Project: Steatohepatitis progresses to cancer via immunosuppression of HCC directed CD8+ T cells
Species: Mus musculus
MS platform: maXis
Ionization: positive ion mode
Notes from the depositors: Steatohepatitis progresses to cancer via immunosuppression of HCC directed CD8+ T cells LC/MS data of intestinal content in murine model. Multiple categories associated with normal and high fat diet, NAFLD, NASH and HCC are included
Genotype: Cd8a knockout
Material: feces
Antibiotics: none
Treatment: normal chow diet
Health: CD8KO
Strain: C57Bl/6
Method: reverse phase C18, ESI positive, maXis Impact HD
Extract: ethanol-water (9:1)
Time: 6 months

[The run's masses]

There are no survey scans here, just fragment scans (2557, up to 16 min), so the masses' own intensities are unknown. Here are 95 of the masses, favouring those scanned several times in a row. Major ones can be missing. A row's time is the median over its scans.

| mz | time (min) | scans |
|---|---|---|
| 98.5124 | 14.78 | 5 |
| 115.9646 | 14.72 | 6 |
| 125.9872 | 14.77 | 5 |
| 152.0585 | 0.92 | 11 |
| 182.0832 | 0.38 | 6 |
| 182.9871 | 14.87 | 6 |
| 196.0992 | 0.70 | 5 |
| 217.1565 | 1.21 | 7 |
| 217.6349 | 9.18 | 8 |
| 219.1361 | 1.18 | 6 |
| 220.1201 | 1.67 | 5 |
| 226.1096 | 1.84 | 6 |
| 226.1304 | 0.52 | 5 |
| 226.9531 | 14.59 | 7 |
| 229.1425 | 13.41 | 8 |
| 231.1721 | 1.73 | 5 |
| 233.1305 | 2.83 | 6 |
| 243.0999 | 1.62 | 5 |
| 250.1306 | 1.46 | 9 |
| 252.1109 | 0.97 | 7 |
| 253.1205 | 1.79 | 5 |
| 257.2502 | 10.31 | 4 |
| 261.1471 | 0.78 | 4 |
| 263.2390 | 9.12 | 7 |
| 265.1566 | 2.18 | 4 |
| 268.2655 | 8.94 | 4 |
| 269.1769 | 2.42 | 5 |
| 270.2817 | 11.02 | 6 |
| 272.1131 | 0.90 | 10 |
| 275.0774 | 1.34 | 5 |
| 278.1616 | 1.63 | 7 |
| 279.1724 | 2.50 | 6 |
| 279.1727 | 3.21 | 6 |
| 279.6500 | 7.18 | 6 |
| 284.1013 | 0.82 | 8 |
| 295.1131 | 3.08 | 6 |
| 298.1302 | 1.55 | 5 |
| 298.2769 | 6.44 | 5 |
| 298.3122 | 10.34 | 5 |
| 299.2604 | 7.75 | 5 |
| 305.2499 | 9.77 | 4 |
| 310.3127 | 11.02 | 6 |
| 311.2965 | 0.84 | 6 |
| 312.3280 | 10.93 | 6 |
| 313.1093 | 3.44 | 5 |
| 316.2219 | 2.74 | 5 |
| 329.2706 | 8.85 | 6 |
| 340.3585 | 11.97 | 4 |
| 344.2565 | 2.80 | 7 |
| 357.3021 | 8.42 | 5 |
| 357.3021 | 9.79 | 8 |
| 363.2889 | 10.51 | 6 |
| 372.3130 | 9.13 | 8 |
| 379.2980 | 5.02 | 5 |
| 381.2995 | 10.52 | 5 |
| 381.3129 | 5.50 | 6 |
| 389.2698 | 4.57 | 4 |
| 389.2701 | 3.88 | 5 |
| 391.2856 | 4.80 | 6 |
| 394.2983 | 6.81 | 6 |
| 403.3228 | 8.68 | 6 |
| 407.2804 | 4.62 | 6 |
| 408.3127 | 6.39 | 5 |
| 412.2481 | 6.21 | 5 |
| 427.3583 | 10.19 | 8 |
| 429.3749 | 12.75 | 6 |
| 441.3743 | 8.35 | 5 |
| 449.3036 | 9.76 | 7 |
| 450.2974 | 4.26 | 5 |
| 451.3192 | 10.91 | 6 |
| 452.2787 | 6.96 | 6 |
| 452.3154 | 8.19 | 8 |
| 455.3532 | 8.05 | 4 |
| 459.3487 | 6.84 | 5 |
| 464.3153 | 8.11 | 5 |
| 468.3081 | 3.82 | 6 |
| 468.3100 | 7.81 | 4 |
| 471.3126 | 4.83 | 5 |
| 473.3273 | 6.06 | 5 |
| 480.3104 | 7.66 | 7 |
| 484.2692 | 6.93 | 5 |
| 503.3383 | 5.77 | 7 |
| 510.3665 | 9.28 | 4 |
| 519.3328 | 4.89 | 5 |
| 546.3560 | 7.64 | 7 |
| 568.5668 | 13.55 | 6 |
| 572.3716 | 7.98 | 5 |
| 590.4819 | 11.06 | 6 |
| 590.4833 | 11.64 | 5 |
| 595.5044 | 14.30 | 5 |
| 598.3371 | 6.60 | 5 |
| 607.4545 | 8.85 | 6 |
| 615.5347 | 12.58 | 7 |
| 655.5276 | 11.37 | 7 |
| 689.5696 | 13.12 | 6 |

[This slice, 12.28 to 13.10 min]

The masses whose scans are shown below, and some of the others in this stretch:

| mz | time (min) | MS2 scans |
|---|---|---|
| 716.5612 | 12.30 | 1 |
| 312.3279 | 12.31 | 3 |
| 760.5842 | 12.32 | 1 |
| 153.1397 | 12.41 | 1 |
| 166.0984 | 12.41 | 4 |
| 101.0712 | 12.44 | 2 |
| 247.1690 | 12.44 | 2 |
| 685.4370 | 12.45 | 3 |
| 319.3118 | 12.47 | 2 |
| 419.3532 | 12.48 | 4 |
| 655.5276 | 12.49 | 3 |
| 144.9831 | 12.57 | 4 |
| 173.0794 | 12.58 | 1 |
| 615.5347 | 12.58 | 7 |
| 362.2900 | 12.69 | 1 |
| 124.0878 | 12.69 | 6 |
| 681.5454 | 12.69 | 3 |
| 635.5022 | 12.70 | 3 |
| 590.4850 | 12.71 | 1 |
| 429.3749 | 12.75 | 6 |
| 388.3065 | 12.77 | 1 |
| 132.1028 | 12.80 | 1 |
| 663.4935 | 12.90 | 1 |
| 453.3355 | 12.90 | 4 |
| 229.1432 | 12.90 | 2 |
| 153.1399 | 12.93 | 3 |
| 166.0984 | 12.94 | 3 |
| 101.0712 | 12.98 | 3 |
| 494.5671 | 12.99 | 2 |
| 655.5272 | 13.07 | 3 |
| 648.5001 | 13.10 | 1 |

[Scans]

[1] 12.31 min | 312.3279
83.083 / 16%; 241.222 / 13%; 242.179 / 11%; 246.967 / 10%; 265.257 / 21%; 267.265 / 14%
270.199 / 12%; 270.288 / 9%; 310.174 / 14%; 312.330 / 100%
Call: Best ion formula, uncertain: C20H42NO+. A better scan would help confirm this.

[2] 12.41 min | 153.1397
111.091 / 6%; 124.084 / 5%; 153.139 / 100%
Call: Best ion formula, uncertain: C9H17N2+. A better scan would help confirm this. Estimated probability 0.74.
Peak assignments:
- 153.139 precursor
- 111.091 C6H11N2+

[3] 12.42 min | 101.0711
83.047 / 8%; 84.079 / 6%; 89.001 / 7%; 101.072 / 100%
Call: Best ion formula, uncertain: C4H9N2O+. A better scan would help confirm this.

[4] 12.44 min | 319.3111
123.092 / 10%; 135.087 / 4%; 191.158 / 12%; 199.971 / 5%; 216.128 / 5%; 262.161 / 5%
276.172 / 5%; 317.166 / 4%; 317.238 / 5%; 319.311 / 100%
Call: Best ion formula, uncertain: C21H39N2+. A better scan would help confirm this.

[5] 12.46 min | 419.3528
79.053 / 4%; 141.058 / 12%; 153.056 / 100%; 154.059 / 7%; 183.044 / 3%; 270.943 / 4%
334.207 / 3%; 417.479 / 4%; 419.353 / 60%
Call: Best ion formula, uncertain: C27H47O3+. A better scan would help confirm this. Estimated probability 0.84.
Peak assignments:
- 419.353 precursor
- 153.056 C8H9O3+

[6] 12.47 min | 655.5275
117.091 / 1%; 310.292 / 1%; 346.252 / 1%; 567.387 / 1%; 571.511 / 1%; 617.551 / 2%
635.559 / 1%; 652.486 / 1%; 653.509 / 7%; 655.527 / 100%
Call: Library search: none. No formula scored well.

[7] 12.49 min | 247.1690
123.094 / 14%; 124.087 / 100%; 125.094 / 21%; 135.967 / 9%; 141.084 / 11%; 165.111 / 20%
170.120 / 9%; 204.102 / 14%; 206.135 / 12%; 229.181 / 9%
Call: Best ion formula, uncertain: C12H19N6+. A better scan would help confirm this. Estimated probability 0.89.
Peak assignments:
- 124.087 C6H10N3+

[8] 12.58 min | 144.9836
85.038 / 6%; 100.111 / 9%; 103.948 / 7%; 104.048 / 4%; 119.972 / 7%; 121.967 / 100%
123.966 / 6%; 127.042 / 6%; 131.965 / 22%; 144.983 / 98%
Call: Reads as inorganic or metal-containing ion. Estimated probability 0.80.

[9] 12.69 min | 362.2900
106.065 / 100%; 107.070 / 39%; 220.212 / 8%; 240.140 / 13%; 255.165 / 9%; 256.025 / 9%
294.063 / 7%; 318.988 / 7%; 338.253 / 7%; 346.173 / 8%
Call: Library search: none. Formula candidates: C19H40NO5+ 0.16.

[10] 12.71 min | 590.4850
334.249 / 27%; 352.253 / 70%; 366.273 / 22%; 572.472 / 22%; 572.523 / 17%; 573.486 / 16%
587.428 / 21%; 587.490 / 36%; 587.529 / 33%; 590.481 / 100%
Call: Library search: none. No formula scored well.

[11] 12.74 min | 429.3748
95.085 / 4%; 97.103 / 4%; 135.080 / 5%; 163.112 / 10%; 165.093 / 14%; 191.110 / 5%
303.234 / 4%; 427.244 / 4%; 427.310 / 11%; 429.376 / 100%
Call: Best ion formula, uncertain: C29H49O2+.

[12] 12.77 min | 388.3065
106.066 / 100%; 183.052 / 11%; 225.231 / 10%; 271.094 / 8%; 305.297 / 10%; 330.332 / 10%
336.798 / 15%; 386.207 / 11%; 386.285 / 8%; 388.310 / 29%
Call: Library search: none. Formula candidates: C21H42NO5+ 0.52. Fragments with one fitting formula: 106.066 C7H8N+.

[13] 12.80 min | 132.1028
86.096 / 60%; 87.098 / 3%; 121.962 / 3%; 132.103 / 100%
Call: Likely formula C6H13NO2 ([M+H]+, ion C6H14NO2+). A better scan would help confirm this. Estimated probability 0.92.
Candidates for C6H13NO2 [M+H]+, with the chance of each:
- 2-(propylamino)propanoic acid, CCCNC(C)C(=O)O 0.09
- Leucine, CC(C)CC(N)C(=O)O 0.08
- none of these 0.83
Peak assignments:
- 132.103 precursor
- 86.096 C5H12N+

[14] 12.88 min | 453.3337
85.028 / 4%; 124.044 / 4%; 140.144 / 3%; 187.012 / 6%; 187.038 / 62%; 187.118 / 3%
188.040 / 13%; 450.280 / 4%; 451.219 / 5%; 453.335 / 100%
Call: Best ion formula, uncertain: C30H45O3+. A better scan would help confirm this.

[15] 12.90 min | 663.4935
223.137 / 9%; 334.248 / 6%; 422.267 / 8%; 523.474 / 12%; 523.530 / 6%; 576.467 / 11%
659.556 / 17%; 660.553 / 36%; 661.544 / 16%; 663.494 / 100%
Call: The ion is C36H72O8P+. A better scan would help confirm this.

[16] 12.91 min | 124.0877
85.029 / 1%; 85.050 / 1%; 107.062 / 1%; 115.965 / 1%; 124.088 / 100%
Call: Best ion formula, uncertain: C6H10N3+. A better scan would help confirm this.

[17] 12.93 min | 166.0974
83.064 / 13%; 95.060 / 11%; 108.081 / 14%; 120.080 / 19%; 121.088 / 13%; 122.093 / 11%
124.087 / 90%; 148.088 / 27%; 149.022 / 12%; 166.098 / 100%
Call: Likely formula C8H11N3O ([M+H]+, ion C8H12N3O+). Estimated probability 0.70.
Candidates for C8H11N3O [M+H]+, with the chance of each:
- CC(=O)Nc1cc(C)cc(N)n1 (in silico) 0.06
- CC(=O)Nc1ccc(C)c(N)n1 (in silico) 0.03
- CC(=O)Nc1c(N)cccc1N (in silico) 0.03
- none of these 0.88
Peak assignments:
- 166.098 precursor
- 148.088 C8H10N3+
- 124.087 C6H10N3+
- 108.081 C7H10N+
- 95.060 C5H7N2+

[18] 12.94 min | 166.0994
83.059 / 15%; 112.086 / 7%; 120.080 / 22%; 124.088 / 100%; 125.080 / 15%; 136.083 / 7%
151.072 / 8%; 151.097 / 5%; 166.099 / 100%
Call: Likely formula C8H11N3O ([M+H]+, ion C8H12N3O+). Estimated probability 0.82.
Peak assignments:
- 166.099 precursor
- 124.088 C6H10N3+
- 83.059 C4H7N2+

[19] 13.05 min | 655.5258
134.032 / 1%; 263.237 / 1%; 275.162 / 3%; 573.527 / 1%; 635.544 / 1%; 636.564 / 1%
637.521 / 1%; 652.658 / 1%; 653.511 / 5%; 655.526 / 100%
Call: Best ion formula, uncertain: C37H71N2O7+. A better scan would help confirm this.

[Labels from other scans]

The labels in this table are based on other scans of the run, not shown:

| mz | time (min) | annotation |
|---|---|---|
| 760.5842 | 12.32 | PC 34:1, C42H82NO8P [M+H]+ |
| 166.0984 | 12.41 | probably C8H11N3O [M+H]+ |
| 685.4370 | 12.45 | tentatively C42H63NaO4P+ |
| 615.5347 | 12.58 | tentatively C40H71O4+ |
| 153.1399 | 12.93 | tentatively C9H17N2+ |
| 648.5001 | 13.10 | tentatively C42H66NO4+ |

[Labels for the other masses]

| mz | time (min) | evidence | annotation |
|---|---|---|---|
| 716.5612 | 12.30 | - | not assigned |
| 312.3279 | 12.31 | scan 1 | tentatively C20H42NO+ |
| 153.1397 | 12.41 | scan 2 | tentatively C9H17N2+ |
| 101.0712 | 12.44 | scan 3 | tentatively C4H9N2O+ |
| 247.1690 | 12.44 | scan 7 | tentatively C12H19N6+ |
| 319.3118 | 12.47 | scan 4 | tentatively C21H39N2+ |
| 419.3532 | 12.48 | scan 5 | tentatively C27H47O3+ |
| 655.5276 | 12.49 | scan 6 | not assigned |
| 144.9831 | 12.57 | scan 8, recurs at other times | probably an inorganic or metal-containing ion (perhaps background, or a peak's tail) |
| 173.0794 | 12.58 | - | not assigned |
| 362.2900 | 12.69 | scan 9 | not assigned |
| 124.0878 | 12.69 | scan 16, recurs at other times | tentatively C6H10N3+ (perhaps background, or a peak's tail) |
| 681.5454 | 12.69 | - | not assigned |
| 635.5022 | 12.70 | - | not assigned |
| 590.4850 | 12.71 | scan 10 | not assigned |
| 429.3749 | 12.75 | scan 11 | tentatively C29H49O2+ |
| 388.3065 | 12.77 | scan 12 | not assigned |
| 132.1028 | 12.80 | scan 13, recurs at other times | probably C6H13NO2 [M+H]+ (perhaps background, or a peak's tail) |
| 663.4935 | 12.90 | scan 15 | probably C36H72O8P+ |
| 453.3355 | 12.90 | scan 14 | tentatively C30H45O3+ |
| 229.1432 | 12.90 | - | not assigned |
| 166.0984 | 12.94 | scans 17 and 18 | probably C8H11N3O [M+H]+ |
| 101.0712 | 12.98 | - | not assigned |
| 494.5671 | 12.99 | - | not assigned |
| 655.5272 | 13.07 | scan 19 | tentatively C37H71N2O7+ |